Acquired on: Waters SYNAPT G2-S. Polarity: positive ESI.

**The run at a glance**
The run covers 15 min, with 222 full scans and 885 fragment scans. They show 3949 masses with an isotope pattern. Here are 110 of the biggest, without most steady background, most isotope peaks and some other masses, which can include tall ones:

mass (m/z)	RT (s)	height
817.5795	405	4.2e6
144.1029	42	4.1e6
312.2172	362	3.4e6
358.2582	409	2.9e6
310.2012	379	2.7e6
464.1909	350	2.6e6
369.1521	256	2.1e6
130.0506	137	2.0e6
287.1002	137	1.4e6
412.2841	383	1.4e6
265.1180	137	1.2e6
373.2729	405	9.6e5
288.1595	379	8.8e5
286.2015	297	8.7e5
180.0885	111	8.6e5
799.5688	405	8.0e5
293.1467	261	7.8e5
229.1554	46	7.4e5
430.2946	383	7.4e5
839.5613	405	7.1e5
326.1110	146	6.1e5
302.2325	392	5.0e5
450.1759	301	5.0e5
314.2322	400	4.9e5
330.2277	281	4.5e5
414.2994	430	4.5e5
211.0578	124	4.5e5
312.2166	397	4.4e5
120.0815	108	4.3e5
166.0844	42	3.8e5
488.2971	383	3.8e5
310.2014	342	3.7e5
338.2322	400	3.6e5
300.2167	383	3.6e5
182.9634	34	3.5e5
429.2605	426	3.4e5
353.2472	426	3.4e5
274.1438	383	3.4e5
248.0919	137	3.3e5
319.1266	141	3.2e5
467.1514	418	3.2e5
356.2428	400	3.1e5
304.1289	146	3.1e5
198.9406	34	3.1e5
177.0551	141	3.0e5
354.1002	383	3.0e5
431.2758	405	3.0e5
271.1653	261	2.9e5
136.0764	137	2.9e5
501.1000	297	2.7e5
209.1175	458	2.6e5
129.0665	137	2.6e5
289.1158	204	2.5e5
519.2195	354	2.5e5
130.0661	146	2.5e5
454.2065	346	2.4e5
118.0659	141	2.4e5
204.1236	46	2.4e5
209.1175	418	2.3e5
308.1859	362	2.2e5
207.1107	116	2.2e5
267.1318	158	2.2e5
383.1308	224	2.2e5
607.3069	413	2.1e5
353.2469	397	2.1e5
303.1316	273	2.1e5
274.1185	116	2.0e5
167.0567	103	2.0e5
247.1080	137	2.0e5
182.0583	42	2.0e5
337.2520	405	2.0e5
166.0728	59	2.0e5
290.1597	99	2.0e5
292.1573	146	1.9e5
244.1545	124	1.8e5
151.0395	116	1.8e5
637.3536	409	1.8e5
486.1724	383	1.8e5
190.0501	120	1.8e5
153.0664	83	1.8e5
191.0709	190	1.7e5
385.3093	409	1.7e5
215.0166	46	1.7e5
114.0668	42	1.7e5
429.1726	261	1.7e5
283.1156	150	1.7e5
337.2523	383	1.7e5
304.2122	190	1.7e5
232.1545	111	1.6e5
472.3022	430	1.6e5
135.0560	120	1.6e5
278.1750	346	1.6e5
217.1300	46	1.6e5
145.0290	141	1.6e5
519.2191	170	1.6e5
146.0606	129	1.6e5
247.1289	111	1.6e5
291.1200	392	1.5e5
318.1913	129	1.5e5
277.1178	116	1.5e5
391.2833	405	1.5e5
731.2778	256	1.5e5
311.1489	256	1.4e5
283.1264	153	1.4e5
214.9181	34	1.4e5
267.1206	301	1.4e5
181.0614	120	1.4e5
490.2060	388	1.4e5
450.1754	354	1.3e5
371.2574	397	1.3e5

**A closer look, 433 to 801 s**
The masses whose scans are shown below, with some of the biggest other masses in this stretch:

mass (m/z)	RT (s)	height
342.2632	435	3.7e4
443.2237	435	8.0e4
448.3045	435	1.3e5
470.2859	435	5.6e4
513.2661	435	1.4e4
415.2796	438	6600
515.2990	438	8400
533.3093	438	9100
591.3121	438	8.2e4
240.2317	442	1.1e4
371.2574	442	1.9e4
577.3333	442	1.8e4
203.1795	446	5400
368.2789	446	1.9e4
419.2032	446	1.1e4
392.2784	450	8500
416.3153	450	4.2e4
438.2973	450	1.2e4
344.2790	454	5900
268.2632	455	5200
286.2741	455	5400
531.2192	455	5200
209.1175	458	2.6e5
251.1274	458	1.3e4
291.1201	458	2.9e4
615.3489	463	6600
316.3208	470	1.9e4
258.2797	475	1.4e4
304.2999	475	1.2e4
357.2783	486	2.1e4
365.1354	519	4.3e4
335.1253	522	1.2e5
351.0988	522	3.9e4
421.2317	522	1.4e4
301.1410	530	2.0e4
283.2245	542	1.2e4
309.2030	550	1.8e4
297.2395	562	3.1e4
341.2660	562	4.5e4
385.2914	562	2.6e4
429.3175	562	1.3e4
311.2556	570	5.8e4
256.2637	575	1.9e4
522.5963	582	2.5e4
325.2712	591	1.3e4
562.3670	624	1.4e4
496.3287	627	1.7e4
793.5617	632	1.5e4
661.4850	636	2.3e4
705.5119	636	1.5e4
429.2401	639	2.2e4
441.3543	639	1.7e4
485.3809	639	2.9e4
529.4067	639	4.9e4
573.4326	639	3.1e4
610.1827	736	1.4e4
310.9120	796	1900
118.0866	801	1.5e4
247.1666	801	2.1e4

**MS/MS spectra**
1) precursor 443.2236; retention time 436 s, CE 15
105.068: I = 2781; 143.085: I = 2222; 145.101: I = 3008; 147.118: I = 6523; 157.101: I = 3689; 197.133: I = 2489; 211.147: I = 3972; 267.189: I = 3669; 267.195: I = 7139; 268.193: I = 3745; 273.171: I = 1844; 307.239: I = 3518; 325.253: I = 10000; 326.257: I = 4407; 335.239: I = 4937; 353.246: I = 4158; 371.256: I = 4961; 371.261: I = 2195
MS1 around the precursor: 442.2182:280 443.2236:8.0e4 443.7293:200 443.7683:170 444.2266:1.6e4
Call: Best ion formula, uncertain: C20H36NaO9+. This scan alone may not settle the call. Much of the strong signal is not assigned to this ion.

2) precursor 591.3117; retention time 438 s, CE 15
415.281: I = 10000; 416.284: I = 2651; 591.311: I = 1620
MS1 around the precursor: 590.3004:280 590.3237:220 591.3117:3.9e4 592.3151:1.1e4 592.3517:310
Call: [M+Na]+ of C30H48O10; a weak lead is deoxycholic acid 3-glucuronide, CC(CCC(=O)O)C1CCC2C3CCC4CC(OC5OC(C(=O)O)C(O)C(O)C5O)CCC4(C)C3CC(O)C12C or something close to it.
Assigned peaks:
m/z 415.281 C24H40NaO4+
m/z 591.311 C30H48NaO10+ (precursor)

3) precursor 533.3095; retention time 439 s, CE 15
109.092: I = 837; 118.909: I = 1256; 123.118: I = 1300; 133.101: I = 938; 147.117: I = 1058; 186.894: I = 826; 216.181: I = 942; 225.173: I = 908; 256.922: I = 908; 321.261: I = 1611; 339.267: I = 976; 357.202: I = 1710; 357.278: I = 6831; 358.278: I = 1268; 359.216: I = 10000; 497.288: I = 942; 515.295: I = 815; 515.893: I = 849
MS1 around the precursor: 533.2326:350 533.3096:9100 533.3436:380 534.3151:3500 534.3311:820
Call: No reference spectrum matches. No formula scored well. Neutral losses: C6H8O6 to 357.278. Low-mass fragments fit 147.117 C11H15+, 123.118 C9H15+.

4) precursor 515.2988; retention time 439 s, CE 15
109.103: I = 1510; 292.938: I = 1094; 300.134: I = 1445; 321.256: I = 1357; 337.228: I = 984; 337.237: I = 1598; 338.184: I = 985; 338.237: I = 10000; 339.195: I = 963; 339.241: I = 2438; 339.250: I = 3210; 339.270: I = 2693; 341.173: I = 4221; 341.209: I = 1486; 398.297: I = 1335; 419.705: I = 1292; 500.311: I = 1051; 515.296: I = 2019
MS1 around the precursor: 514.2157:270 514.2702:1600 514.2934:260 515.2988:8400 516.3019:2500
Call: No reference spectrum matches. No formula scored well. Neutral losses: C6H8O6 to 339.270.

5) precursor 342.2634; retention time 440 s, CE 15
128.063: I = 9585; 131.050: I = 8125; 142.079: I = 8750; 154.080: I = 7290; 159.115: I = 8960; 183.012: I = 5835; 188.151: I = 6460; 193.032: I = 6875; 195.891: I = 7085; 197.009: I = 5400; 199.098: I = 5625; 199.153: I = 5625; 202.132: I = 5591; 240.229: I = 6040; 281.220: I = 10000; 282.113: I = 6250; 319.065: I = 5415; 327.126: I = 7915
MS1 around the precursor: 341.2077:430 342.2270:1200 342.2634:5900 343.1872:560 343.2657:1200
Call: Composition C19H36NO4+; not identified further. This scan alone may not settle the call. Much of the strong signal is not assigned to this ion.

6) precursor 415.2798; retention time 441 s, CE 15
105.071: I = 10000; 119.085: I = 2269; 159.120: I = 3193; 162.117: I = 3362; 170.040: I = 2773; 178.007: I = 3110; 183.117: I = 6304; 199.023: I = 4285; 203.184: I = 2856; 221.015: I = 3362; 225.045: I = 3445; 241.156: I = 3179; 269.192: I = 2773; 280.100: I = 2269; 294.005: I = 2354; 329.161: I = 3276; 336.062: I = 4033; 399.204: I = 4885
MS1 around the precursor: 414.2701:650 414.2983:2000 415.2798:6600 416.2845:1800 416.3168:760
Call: Comes out with scan 2, whose fragments include this mass, so it may be a piece formed before the scan. From this scan alone: Best ion formula, uncertain: C24H40NaO4+. May be an in-source fragment. Much of the strong signal is not assigned to this ion.

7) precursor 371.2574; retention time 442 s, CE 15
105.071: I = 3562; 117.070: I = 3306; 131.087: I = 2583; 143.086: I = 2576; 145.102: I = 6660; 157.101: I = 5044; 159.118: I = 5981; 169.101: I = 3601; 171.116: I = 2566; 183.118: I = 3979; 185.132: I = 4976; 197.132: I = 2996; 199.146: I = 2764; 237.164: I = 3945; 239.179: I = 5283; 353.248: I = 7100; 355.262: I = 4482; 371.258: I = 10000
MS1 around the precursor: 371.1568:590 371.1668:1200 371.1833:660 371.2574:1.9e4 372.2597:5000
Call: Ion C24H35O3+, likely [M+H-2H2O]+ of C24H38O5; structure open.
Possible structures for C24H38O5 [M+H-2H2O]+ (probability):
CC(CCC(=O)O)C1CCC2C3C(=CC(O)C12C)C1(C)CCC(O)CC1CC3O 0.12
not listed 0.88
Assigned peaks:
m/z 105.071 C8H9+
m/z 117.070 C9H9+
m/z 131.087 C10H11+
m/z 143.086 C11H11+
m/z 145.102 C11H13+
m/z 157.101 C12H13+
m/z 159.118 C12H15+
m/z 169.101 C13H13+
m/z 171.116 C13H15+
m/z 183.118 C14H15+
m/z 185.132 C14H17+
m/z 197.132 C15H17+
m/z 237.164 C18H21+
m/z 239.179 C18H23+
m/z 353.248 C24H33O2+ (H2O lost)
m/z 371.258 C24H35O3+ (precursor)

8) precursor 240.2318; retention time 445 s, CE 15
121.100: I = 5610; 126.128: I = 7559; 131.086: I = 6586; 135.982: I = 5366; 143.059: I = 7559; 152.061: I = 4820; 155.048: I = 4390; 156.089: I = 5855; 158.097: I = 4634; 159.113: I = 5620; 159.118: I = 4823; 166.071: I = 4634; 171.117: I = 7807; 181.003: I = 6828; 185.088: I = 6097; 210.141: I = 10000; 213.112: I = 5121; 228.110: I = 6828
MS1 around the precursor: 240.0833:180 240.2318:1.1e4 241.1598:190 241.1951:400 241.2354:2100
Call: Composition C15H30NO+; not identified further. This scan alone may not settle the call. Much of the strong signal is not assigned to this ion.

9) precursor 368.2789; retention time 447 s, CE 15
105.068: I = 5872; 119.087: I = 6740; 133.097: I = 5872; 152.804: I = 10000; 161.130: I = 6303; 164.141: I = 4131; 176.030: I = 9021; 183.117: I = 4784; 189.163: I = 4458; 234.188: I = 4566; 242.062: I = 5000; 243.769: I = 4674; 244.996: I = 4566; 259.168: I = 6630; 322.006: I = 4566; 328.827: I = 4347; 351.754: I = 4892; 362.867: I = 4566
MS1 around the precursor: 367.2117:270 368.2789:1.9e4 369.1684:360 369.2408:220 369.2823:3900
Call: Best ion formula, uncertain: C21H38NO4+. Much of the strong signal is not assigned to this ion.

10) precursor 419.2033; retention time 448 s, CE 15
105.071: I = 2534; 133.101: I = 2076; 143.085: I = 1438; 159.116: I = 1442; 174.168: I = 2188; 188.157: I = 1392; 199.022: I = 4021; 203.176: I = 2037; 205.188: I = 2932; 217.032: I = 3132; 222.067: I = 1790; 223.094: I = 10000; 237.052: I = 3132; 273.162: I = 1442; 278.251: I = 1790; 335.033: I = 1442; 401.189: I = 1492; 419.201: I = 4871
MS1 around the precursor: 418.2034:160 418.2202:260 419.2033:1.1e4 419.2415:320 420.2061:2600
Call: Best ion formula, uncertain: C21H32NaO7+.
Assigned peaks:
m/z 105.071 C8H9+
m/z 133.101 C10H13+
m/z 143.085 C11H11+
m/z 217.032 C6H10NaO7+
m/z 223.094 C10H16NaO4+
m/z 419.201 C21H32NaO7+ (precursor)

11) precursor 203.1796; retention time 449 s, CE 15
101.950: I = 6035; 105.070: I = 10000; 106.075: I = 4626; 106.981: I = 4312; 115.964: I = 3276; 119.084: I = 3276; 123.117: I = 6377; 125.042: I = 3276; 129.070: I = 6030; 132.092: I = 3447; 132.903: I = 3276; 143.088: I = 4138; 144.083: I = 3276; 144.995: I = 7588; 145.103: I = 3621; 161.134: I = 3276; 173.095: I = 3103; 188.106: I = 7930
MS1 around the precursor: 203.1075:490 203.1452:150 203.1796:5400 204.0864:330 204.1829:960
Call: Best ion formula, uncertain: C15H23+. Much of the strong signal is not assigned to this ion.

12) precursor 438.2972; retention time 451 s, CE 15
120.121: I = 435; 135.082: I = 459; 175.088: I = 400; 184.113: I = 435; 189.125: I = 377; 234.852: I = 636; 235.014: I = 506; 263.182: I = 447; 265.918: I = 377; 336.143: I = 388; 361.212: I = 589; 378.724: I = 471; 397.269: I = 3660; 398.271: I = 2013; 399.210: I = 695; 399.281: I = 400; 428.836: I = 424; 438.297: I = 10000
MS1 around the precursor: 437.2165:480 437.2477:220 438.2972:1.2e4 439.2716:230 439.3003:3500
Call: Composition C26H41NNaO3+; not identified further. Another ion of the same compound would help confirm this.

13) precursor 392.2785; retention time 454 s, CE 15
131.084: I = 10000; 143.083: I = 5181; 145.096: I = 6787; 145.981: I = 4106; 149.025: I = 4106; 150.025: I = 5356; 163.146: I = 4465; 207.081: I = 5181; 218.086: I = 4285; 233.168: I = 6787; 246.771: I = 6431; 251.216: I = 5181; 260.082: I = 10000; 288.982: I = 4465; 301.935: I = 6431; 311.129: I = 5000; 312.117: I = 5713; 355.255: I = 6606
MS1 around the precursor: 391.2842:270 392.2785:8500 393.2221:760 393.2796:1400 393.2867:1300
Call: Best ion formula, uncertain: C23H38NO4+. This scan alone may not settle the call. Much of the strong signal is not assigned to this ion.

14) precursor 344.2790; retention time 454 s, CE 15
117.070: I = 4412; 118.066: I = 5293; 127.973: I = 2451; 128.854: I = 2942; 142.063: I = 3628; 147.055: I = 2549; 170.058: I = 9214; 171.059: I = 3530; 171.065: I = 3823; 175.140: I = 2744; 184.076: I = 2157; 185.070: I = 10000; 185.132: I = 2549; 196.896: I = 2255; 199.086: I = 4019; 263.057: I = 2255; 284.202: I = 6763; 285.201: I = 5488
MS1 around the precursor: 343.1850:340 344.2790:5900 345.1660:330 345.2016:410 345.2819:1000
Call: Best ion formula, uncertain: C19H38NO4+. This scan alone may not settle the call. Much of the strong signal is not assigned to this ion.

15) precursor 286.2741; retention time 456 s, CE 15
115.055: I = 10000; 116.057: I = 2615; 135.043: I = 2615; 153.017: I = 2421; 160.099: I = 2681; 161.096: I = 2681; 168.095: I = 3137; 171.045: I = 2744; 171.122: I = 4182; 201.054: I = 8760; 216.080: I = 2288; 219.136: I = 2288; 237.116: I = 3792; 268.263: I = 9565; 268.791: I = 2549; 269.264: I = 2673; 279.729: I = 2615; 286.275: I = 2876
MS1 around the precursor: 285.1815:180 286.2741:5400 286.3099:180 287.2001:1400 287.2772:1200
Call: Best ion formula, uncertain: C17H36NO2+. Much of the strong signal is not assigned to this ion.

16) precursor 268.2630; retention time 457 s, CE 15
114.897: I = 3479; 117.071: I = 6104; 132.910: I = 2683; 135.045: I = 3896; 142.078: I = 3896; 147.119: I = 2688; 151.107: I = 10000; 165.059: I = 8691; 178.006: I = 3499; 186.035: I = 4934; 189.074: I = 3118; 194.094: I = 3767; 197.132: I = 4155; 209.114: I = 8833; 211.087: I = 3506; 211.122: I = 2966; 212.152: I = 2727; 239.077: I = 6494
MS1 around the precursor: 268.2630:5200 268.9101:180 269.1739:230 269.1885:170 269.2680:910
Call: Appears at about the same time as scan 15, which has this ion among its fragments, so it may be a piece broken off in the ion source. Going by this scan only: Best ion formula, uncertain: C17H34NO+. Another ion of the same compound would help confirm this. Much of the strong signal is not assigned to this ion.

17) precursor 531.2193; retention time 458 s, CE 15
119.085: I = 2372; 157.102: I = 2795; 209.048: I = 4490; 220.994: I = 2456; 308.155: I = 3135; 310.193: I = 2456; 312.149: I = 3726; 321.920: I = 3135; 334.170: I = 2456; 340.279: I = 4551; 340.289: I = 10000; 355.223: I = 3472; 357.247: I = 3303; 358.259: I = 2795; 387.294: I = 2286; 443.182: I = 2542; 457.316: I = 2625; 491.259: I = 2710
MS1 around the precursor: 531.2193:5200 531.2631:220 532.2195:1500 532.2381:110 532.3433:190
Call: Best ion formula, uncertain: C26H36NaO10+. This scan alone may not settle the call.

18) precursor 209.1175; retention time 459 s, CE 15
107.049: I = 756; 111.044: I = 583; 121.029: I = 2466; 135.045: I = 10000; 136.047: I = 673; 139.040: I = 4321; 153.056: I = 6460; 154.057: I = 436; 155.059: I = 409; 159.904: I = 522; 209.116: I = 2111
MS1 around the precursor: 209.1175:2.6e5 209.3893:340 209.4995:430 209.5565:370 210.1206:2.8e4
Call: Ion C12H17O3+, likely [M+H]+ of C12H16O3; structure open.
Assigned peaks:
m/z 107.049 C7H7O+
m/z 111.044 C6H7O2+ (C6H10O lost)
m/z 121.029 C7H5O2+ (C5H12O lost)
m/z 135.045 C8H7O2+ (C4H10O lost)
m/z 139.040 C7H7O3+ (C5H10 lost)
m/z 153.056 C8H9O3+ (C4H8 lost)
m/z 209.116 C12H17O3+ (precursor)

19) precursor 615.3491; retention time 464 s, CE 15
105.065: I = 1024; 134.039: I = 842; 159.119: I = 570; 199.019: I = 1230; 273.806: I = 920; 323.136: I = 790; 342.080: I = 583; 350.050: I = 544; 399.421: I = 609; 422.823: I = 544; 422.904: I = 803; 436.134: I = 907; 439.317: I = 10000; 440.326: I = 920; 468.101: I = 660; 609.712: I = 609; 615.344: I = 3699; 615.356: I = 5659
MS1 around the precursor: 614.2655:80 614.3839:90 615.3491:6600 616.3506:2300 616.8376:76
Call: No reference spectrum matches. No formula scored well. Neutral losses: C6H8O6 to 439.317. Low-mass fragments fit 105.065 C3H9N2O2+.

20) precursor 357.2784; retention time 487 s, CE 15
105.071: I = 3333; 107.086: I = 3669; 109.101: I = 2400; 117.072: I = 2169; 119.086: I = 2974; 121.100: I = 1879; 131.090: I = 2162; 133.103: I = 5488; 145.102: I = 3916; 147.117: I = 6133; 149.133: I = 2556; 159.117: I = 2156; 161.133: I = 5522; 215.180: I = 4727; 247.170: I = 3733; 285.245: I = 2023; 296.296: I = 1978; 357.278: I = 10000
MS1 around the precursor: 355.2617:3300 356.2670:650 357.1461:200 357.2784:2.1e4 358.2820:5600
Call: Composition C24H37O2+; not identified further.
Assigned peaks:
m/z 105.071 C8H9+
m/z 107.086 C8H11+
m/z 109.101 C8H13+
m/z 119.086 C9H11+
m/z 121.100 C9H13+
m/z 145.102 C11H13+
m/z 147.117 C11H15+
m/z 149.133 C11H17+
m/z 159.117 C12H15+
m/z 161.133 C12H17+
m/z 215.180 C16H23+
m/z 247.170 C16H23O2+
m/z 357.278 C24H37O2+ (precursor)

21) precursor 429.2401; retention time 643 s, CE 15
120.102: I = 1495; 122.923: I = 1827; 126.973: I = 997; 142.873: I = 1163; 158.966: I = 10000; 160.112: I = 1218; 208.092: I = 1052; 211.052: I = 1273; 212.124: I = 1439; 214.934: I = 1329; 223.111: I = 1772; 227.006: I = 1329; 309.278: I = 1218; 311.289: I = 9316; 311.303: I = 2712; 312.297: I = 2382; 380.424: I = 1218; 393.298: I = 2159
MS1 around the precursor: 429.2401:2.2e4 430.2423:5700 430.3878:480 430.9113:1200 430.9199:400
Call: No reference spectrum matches. No formula scored well. Low-mass fragments fit 160.112 C11H14N+, 120.102 C5H14NO2+.

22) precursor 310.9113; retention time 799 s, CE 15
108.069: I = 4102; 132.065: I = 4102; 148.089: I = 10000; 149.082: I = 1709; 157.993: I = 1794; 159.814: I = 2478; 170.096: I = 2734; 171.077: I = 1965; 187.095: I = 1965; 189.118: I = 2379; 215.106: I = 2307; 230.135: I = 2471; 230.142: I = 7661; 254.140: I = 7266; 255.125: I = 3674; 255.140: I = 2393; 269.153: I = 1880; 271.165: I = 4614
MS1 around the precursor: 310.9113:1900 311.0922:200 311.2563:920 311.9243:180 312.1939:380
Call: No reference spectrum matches. No formula scored well. The spectrum may be mixed.

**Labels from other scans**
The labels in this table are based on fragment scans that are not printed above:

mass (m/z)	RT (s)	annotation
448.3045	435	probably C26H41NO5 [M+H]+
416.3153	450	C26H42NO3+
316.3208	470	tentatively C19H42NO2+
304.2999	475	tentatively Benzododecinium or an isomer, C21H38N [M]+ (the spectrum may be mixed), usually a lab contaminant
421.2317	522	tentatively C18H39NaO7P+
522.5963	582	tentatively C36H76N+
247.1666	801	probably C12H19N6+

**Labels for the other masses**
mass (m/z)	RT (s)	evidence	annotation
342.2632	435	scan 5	probably C19H36NO4+ (the spectrum may be mixed)
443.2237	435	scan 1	tentatively C20H36NaO9+ (the spectrum may be mixed)
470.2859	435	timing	probably [M+Na]+ of the molecule that gives 448.3045 (C26H41NO5)
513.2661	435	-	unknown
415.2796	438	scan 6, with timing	C24H40NaO4+, probably an in-source fragment of the molecule that gives 591.3121 (tentatively deoxycholic acid 3-glucuronide or an isomer)
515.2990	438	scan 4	unknown
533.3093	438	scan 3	unknown
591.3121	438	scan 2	tentatively deoxycholic acid 3-glucuronide or an isomer, C30H48O10 [M+Na]+
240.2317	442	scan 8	probably C15H30NO+ (the spectrum may be mixed)
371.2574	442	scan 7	probably C24H38O5 [M+H-2H2O]+
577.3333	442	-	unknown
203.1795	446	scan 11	tentatively C15H23+ (the spectrum may be mixed)
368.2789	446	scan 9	tentatively C21H38NO4+ (the spectrum may be mixed)
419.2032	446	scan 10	tentatively C21H32NaO7+
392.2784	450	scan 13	tentatively C23H38NO4+ (the spectrum may be mixed)
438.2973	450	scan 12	probably C26H41NNaO3+
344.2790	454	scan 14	tentatively C19H38NO4+ (the spectrum may be mixed)
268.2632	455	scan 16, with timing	C17H34NO+, probably an in-source fragment of the molecule that gives 286.2741 (tentatively C17H36NO2+)
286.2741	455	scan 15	tentatively C17H36NO2+ (the spectrum may be mixed)
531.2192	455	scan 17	tentatively C26H36NaO10+
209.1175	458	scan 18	probably C12H16O3 [M+H]+
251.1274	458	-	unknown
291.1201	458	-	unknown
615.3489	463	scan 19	unknown
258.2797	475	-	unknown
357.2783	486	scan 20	C24H37O2+
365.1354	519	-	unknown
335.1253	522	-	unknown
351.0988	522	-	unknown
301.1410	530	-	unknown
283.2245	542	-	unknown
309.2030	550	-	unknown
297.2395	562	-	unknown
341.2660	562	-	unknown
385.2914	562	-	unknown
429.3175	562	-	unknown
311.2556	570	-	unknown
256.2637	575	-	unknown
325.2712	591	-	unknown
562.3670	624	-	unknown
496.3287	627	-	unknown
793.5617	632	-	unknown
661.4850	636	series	likely a PEG-type polymer or detergent, one of a series 44.026 Da apart in neutral mass
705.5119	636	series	likely a PEG-type polymer or detergent, one of a series 44.026 Da apart in neutral mass
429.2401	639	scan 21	unknown
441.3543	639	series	likely a PEG-type polymer or detergent, one of a series 44.026 Da apart in neutral mass
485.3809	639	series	likely a PEG-type polymer or detergent, one of a series 44.026 Da apart in neutral mass
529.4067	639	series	likely a PEG-type polymer or detergent, one of a series 44.026 Da apart in neutral mass
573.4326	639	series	likely a PEG-type polymer or detergent, one of a series 44.026 Da apart in neutral mass
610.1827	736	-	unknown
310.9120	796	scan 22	unknown
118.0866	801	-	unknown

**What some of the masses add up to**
- At 435 s, 2 masses probably come from one molecule, C26H41NO5: 448.3045 [M+H]+ and 470.2859 [M+Na]+.
- At 438 s, 2 masses probably come from one molecule, tentatively deoxycholic acid 3-glucuronide or an isomer (C30H48O10): 591.3121 [M+Na]+ and 415.2796 fragment.